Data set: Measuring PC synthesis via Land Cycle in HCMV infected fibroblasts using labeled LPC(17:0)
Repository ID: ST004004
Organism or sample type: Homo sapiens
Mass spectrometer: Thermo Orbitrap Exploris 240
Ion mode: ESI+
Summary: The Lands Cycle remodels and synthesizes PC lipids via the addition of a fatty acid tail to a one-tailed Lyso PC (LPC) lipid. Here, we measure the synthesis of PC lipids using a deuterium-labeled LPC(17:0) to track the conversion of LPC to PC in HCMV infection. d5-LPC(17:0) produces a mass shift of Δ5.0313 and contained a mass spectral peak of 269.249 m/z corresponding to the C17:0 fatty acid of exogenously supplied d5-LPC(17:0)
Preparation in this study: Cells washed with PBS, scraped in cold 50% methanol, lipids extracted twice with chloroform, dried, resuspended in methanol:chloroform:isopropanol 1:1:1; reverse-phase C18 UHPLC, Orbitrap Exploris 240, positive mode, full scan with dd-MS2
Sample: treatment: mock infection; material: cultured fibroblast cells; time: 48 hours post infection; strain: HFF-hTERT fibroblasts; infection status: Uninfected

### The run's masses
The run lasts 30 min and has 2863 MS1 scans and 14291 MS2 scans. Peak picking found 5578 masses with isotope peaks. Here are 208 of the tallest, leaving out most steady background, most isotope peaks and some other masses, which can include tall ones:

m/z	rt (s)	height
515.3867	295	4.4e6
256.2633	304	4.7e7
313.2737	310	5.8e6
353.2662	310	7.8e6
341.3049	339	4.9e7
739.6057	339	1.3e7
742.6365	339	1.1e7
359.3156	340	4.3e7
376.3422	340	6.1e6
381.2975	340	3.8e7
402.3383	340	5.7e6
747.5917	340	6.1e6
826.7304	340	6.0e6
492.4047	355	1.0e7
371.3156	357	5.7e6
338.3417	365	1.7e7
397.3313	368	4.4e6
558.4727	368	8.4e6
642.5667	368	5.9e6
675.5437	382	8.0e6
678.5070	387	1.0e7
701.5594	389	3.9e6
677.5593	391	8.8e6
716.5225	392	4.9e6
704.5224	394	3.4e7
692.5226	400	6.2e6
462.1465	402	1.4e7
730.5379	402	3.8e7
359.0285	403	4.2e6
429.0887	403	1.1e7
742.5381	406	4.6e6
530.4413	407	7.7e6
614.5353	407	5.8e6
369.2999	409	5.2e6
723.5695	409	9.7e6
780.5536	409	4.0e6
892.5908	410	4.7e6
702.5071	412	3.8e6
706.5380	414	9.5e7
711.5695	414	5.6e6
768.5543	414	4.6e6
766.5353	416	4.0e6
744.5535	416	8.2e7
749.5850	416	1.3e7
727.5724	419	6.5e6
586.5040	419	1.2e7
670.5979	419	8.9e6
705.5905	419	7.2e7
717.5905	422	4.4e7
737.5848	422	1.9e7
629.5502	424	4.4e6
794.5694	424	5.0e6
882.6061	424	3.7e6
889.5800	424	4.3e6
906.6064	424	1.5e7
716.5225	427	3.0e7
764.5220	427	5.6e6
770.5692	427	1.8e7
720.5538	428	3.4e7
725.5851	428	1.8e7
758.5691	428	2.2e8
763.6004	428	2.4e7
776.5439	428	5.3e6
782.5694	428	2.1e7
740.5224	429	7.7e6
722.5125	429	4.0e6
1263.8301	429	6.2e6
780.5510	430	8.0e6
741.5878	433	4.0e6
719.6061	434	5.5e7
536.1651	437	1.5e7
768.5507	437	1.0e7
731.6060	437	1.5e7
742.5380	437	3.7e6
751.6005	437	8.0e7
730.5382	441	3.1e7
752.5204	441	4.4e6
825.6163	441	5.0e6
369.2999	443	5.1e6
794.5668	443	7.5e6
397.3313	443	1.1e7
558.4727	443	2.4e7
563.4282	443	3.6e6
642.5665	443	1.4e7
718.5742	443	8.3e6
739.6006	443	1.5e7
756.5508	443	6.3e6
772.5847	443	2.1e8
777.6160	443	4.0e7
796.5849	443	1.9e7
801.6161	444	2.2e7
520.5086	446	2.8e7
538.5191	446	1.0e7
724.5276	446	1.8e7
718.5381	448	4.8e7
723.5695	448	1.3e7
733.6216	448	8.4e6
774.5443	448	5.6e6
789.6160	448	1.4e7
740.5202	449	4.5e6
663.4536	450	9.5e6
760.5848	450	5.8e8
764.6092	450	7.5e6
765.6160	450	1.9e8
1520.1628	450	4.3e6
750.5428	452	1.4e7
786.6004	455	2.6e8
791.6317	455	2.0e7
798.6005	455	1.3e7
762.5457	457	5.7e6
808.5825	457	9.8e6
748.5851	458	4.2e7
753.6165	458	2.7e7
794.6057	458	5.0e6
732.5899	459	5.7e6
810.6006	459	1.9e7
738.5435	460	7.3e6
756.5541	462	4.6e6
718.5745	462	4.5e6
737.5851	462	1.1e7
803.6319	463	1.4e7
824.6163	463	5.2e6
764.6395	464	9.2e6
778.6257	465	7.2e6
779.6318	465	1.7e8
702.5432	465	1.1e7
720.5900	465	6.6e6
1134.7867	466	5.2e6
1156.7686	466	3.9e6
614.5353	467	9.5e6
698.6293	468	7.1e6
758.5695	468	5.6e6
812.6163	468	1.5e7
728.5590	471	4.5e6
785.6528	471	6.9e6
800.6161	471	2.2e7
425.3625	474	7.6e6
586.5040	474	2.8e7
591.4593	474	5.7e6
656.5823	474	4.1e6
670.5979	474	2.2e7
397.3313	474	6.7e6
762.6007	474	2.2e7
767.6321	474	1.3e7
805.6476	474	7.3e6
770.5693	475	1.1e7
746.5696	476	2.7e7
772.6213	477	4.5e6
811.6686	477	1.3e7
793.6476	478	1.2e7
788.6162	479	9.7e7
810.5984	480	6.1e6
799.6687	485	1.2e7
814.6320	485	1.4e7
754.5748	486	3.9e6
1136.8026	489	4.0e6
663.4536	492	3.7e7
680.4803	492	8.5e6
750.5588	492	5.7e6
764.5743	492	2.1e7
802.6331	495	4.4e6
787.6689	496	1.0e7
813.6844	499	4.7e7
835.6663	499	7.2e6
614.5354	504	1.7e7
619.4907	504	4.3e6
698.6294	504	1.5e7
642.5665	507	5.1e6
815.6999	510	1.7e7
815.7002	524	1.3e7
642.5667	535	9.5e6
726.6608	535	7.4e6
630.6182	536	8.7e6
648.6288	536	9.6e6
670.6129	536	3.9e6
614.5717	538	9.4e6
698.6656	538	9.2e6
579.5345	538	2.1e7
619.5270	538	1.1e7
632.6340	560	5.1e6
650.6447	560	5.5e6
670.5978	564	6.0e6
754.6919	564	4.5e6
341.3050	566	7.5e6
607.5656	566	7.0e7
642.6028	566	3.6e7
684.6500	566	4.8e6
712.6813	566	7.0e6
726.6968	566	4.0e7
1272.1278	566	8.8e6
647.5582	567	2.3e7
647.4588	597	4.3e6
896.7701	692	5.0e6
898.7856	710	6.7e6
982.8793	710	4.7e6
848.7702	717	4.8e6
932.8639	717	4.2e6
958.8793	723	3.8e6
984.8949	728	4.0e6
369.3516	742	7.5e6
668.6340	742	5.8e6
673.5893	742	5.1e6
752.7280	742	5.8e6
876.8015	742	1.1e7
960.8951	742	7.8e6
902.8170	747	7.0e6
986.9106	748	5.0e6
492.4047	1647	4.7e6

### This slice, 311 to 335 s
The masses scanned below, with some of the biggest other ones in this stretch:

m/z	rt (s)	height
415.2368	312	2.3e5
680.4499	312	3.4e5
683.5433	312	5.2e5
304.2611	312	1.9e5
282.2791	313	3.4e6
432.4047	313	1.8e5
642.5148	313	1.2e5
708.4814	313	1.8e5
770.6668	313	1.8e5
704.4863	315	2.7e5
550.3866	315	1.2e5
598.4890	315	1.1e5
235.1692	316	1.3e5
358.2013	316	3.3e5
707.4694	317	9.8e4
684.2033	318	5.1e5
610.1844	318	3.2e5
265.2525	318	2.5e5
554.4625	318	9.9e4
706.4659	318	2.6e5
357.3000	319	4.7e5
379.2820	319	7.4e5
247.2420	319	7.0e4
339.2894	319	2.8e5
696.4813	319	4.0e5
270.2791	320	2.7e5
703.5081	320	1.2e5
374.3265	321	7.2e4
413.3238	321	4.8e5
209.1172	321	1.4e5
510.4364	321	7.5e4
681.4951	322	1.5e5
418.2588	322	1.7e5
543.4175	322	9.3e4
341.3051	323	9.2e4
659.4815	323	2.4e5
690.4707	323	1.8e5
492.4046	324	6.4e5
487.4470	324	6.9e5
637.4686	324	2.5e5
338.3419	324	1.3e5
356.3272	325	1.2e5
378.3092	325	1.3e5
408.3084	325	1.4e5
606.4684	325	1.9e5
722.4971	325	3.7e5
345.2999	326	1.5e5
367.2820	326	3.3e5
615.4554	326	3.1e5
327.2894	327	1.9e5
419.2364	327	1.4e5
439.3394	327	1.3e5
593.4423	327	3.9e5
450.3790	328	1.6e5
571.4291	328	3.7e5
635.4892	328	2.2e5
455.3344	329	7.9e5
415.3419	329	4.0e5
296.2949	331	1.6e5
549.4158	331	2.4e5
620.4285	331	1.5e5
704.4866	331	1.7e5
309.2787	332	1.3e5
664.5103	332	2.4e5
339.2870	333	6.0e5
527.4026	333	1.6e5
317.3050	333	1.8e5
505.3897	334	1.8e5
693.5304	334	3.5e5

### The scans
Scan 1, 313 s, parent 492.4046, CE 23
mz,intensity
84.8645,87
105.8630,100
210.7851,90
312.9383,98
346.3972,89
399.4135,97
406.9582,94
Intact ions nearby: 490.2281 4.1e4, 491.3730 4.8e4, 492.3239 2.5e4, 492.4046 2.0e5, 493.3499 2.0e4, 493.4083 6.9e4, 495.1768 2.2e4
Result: Tentative composition C30H54NO4+. This scan alone may not settle the call. Some main peaks are unassigned, so the spectrum may be mixed.

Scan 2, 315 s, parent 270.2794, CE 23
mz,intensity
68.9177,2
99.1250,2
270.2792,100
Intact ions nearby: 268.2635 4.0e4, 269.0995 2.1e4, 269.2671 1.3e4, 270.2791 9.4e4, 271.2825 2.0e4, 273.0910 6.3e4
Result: Tentative composition C17H36NO+. This scan alone may not settle the call.

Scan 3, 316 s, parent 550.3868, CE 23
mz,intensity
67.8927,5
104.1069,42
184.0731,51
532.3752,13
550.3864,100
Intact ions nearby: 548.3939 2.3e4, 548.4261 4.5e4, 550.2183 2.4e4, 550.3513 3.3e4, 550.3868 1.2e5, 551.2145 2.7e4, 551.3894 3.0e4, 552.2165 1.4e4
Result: Lipid LPC 20:1 (C28H56NO7P, [M+H]+); chains and positions are not fixed.
Fragment ions: m/z 550.3864 C28H57NO7P+ precursor; m/z 532.3752 C28H55NO6P+; m/z 184.0731 C5H15NO4P+; m/z 104.1069 C5H14NO+

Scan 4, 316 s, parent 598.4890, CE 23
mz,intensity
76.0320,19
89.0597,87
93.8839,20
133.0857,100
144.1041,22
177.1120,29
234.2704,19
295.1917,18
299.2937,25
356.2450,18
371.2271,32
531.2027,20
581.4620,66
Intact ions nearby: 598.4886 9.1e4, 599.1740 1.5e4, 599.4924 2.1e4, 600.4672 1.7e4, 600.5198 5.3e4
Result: Ion C31H68NO9+, likely [M+NH4]+ of C31H64O9; structure open. Class: Organooxygen compounds.
Fragment ions: m/z 581.4620 C31H65O9+; m/z 371.2271 C16H35O9+; m/z 299.2937 C19H39O2+
Ranked candidates for C31H64O9 [M+NH4]+: 0.44 CCCCCCCCCCCCCCCOCCOCCOCCOCCOCCOCCOCCOCCO; 0.56 not listed

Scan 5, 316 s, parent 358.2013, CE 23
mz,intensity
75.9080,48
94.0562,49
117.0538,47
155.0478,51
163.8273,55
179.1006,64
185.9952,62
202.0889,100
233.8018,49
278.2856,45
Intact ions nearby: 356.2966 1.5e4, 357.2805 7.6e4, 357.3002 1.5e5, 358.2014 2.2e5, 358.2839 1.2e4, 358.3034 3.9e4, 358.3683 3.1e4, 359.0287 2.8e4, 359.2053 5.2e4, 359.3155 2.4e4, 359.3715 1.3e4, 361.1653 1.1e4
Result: Tentative composition C21H28NO4+.

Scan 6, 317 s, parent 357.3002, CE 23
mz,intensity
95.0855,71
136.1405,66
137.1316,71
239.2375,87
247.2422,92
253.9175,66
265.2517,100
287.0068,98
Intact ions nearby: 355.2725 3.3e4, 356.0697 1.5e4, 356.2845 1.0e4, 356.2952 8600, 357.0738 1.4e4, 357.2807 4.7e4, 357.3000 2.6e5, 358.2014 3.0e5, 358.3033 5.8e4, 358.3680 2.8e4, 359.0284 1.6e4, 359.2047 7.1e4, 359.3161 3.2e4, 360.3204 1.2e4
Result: Ion C21H41O4+, likely [M+H]+ of C21H40O4; structure open.
Fragment ions: m/z 265.2517 C18H33O+; m/z 247.2422 C18H31+; m/z 239.2375 C16H31O+; m/z 137.1316 C10H17+; m/z 95.0855 C7H11+

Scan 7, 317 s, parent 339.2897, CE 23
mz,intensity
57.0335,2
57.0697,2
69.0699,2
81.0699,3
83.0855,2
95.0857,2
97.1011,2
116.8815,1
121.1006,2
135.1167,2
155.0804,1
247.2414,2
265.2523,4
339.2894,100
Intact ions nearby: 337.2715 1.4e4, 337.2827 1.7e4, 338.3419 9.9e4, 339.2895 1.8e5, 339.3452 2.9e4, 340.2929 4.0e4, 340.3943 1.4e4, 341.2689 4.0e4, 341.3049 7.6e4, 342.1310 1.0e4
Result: The ion is C21H39O3+. Class: Glycerolipids.
Fragment ions: m/z 339.2894 C21H39O3+ precursor; m/z 265.2523 C18H33O+; m/z 247.2414 C18H31+; m/z 135.1167 C10H15+; m/z 121.1006 C9H13+; m/z 97.1011 C7H13+; m/z 95.0857 C7H11+; m/z 83.0855 C6H11+; m/z 81.0699 C6H9+; m/z 69.0699 C5H9+; m/z 57.0697 C4H9+; m/z 57.0335 C3H5O+

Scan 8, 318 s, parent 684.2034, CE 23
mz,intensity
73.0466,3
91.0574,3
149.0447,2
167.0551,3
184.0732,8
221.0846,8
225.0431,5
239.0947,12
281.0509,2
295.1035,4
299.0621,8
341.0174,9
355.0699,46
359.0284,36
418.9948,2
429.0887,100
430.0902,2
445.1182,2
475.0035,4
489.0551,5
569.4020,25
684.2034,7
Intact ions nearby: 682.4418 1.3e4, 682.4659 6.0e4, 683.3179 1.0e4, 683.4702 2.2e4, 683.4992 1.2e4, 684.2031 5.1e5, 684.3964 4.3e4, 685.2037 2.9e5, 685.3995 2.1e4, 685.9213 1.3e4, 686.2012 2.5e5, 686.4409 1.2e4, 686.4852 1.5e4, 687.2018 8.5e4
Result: Likely siloxane background ion.

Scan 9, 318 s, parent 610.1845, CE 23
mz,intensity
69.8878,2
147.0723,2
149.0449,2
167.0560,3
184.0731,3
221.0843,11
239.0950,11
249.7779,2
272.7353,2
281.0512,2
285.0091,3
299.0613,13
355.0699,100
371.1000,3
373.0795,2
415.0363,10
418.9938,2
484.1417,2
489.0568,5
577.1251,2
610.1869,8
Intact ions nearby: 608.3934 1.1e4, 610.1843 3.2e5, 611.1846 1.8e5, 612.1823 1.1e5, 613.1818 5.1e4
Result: Likely siloxane background ion.

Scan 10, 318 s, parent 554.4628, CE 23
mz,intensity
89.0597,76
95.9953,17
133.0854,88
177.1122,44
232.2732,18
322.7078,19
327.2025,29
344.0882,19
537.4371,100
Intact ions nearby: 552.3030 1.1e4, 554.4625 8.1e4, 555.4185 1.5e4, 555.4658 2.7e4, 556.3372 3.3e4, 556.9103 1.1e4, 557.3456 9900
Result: [M+NH4]+ of C29H60O8; a weak lead is CCCCCCCCCCCCCCCOCCOCCOCCOCCOCCOCCOCCO or something close to it. Class: Organooxygen compounds.
Fragment ions: m/z 537.4371 C29H61O8+

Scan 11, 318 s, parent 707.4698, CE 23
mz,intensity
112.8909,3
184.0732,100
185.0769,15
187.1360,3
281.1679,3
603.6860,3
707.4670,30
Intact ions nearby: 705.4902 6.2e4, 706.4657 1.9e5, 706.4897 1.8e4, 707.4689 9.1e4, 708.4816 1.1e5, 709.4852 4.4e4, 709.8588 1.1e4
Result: Probably PS 30:1, C36H68NO10P, as [M+H]+. What was isolated is the M+1 isotope of that ion.

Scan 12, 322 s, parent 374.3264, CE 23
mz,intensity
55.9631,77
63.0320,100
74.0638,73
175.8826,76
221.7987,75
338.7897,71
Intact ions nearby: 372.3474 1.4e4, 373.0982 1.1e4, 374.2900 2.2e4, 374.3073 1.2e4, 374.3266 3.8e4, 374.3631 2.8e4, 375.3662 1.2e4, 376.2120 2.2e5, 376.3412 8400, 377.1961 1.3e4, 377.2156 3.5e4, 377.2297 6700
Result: Tentative composition C21H44NO4+. The spectrum may be mixed.

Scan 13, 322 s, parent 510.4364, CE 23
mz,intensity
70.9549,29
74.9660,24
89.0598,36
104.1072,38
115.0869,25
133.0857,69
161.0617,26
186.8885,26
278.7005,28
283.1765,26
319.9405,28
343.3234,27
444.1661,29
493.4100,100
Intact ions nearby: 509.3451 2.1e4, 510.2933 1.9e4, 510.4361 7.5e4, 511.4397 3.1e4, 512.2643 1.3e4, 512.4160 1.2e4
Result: Tentative composition C27H60NO7+.

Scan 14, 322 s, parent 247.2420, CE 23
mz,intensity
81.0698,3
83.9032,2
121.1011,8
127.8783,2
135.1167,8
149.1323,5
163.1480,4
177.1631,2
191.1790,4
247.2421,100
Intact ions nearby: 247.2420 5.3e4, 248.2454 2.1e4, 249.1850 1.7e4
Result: Comes out with scan 6, whose fragments include this mass, so it may be a piece formed before the scan. Going by this scan only: The ion is C18H31+.
Fragment ions: m/z 247.2421 C18H31+ precursor; m/z 191.1790 C14H23+; m/z 177.1631 C13H21+; m/z 163.1480 C12H19+; m/z 149.1323 C11H17+; m/z 135.1167 C10H15+; m/z 121.1011 C9H13+; m/z 81.0698 C6H9+

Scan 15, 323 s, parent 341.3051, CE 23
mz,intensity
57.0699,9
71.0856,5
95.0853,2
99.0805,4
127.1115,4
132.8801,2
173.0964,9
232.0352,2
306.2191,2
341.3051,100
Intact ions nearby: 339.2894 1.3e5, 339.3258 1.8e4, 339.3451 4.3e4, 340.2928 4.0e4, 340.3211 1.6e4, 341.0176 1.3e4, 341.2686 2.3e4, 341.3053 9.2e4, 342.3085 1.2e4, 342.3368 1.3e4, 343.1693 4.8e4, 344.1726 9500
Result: The ion is C21H41O3+.
Fragment ions: m/z 341.3051 C21H41O3+ precursor; m/z 127.1115 C8H15O+; m/z 99.0805 C6H11O+; m/z 95.0853 C7H11+; m/z 71.0856 C5H11+; m/z 57.0699 C4H9+

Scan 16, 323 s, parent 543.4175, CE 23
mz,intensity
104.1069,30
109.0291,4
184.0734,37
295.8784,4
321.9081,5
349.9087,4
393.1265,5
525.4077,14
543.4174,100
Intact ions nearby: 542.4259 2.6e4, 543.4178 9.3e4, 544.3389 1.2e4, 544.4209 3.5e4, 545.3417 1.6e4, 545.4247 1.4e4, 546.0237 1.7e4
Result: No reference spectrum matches. Ranked ion formulas (unconfirmed): C30H59N2O4S+, score 0.09. Precursor loses H2O to 525.4077.

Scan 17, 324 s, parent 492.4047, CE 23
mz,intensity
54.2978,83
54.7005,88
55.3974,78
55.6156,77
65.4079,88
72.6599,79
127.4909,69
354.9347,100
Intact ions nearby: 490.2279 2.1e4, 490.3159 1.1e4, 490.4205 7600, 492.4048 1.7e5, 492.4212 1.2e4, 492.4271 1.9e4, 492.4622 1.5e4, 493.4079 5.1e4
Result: Tentative composition C30H54NO4+. This scan alone may not settle the call. Some main peaks are unassigned, so the spectrum may be mixed.

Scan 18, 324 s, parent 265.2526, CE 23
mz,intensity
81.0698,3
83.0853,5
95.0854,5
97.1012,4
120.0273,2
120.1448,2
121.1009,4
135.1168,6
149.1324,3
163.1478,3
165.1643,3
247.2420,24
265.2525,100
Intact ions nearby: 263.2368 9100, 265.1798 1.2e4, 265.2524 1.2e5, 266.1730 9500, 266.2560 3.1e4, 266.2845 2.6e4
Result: Appears at about the same time as scan 6, whose fragments include this mass, so it may be a piece broken off in the ion source. Without that clue: The ion is C18H33O+. Class: Fatty Acyls.
Fragment ions: m/z 265.2525 C18H33O+ precursor; m/z 247.2420 C18H31+; m/z 165.1643 C12H21+; m/z 163.1478 C12H19+; m/z 149.1324 C11H17+; m/z 135.1168 C10H15+; m/z 121.1009 C9H13+; m/z 97.1012 C7H13+; m/z 95.0854 C7H11+; m/z 83.0853 C6H11+; m/z 81.0698 C6H9+

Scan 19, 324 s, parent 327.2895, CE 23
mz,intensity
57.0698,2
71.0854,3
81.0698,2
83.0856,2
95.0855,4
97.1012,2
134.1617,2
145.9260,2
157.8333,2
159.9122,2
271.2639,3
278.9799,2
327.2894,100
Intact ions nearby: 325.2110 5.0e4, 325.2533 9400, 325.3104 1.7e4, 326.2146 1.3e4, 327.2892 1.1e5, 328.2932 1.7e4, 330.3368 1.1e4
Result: Tentative composition C20H39O3+.
Fragment ions: m/z 327.2894 C20H39O3+ precursor; m/z 271.2639 C17H35O2+; m/z 97.1012 C7H13+; m/z 95.0855 C7H11+; m/z 83.0856 C6H11+; m/z 81.0698 C6H9+; m/z 71.0854 C5H11+; m/z 57.0698 C4H9+

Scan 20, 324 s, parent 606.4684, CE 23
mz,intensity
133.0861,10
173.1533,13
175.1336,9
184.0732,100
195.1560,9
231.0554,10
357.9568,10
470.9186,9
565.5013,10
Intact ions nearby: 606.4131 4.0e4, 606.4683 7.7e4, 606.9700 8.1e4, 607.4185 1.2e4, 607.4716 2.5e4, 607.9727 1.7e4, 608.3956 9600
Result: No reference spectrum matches. No confident formula. The spectrum may be mixed.

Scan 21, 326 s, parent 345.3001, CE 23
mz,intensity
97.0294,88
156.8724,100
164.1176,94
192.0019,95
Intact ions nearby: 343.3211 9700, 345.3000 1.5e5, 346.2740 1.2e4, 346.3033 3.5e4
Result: Tentative composition C20H41O4+. This ion alone may not settle the call. Some main peaks are unassigned, so the spectrum may be mixed.

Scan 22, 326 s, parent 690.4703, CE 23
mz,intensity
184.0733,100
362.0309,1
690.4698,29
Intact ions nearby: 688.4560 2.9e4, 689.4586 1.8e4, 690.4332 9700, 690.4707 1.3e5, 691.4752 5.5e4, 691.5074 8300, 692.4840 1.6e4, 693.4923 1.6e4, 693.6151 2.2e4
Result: Probably PS O-30:2, C36H68NO9P, as [M+H]+.
Fragment ions: m/z 690.4698 C36H69NO9P+ precursor; m/z 184.0733 C5H15NO4P+

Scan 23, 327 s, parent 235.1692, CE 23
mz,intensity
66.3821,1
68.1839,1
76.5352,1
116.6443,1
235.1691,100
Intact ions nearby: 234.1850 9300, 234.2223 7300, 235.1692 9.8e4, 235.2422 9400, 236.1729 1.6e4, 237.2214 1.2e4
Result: The ion is C15H23O2+. This scan alone may not settle the call.

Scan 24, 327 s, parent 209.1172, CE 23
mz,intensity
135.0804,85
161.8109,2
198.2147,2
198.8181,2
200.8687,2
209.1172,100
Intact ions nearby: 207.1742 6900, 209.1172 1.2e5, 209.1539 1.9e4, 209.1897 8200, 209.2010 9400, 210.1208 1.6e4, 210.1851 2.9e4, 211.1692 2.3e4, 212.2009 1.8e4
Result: Ion C12H17O3+, likely [M+H]+ of C12H16O3; structure open.
Fragment ions: m/z 209.1172 C12H17O3+ precursor; m/z 135.0804 C9H11O+

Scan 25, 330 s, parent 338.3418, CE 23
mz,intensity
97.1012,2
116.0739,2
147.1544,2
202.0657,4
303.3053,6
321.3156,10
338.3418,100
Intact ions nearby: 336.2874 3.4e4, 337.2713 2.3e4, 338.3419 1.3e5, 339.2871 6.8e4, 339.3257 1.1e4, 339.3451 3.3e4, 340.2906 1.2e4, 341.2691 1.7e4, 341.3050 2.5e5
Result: The ion is C22H44NO+.
Fragment ions: m/z 338.3418 C22H44NO+ precursor; m/z 321.3156 C22H41O+; m/z 303.3053 C22H39+; m/z 97.1012 C7H13+

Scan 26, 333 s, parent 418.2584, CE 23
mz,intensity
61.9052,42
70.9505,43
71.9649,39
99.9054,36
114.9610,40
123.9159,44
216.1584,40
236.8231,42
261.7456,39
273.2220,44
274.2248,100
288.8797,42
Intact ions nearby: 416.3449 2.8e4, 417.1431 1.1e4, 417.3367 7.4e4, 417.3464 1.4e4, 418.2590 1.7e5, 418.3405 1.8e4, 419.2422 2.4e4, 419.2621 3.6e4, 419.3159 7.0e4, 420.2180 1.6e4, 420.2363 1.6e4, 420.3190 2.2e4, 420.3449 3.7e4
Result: Tentative composition C24H36NO5+. This ion alone may not settle the call. Some main peaks are unassigned, so the spectrum may be mixed.

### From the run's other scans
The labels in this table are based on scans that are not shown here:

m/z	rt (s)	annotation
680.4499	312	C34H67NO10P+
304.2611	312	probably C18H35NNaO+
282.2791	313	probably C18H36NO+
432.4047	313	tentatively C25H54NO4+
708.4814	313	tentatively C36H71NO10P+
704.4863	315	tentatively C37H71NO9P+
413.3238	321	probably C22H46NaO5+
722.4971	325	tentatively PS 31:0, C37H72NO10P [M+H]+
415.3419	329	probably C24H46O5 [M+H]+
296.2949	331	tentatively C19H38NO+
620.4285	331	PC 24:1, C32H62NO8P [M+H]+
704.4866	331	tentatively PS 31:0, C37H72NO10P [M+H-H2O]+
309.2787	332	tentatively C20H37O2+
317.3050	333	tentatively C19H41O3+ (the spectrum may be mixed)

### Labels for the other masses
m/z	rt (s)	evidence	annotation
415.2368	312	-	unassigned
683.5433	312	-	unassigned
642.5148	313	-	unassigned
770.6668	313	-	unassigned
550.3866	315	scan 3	LPC 20:1, C28H56NO7P [M+H]+
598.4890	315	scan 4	probably C31H64O9 [M+NH4]+
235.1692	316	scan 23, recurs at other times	probably C15H23O2+ (perhaps background, or a peak's tail)
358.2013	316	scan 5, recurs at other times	tentatively C21H28NO4+ (perhaps background, or a peak's tail)
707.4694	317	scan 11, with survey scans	probably an isotope peak of 706.4659
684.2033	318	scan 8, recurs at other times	probably a siloxane background ion (perhaps background, or a peak's tail)
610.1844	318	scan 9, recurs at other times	probably a siloxane background ion (perhaps background, or a peak's tail)
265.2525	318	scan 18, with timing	C18H33O+, probably an in-source fragment of the molecule that gives 357.3000 (C21H40O4)
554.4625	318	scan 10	tentatively CCCCCCCCCCCCCCCOCCOCCOCCOCCOCCOCCOCCO or an isomer, C29H60O8 [M+NH4]+, usually a lab contaminant
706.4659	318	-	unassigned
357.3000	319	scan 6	probably C21H40O4 [M+H]+
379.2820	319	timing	probably [M+Na]+ of the molecule that gives 357.3000 (C21H40O4)
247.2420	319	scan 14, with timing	C18H31+, probably an in-source fragment of the molecule that gives 357.3000 (C21H40O4)
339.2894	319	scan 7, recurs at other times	C21H39O3+ (perhaps background, or a peak's tail)
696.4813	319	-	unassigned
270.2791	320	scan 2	tentatively C17H36NO+
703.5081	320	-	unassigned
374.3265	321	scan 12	tentatively C21H44NO4+ (the spectrum may be mixed)
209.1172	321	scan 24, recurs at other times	probably C12H16O3 [M+H]+ (perhaps background, or a peak's tail)
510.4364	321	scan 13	tentatively C27H60NO7+
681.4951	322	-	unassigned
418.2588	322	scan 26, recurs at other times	tentatively C24H36NO5+ (the spectrum may be mixed) (perhaps background, or a peak's tail)
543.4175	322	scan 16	unassigned
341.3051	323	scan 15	C21H41O3+
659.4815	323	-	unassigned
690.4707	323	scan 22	likely PS O-30:2, C36H68NO9P [M+H]+
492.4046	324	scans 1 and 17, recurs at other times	tentatively C30H54NO4+ (the spectrum may be mixed) (perhaps background, or a peak's tail)
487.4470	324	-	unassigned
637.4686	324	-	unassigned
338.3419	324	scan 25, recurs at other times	C22H44NO+ (perhaps background, or a peak's tail)
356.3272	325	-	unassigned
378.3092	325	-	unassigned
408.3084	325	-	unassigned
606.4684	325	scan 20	unassigned
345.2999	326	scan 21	tentatively C20H41O4+ (the spectrum may be mixed)
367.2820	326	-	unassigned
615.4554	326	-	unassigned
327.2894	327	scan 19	tentatively C20H39O3+
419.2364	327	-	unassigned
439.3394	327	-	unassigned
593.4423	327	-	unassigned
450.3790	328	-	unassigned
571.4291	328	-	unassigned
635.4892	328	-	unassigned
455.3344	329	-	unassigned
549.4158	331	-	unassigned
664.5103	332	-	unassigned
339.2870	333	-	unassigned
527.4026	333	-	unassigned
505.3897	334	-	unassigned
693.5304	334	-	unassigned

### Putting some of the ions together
- At 319 s, 4 masses probably come from one molecule, C21H40O4: 357.3000 [M+H]+, 379.2820 [M+Na]+, 247.2420 fragment and 265.2525 fragment.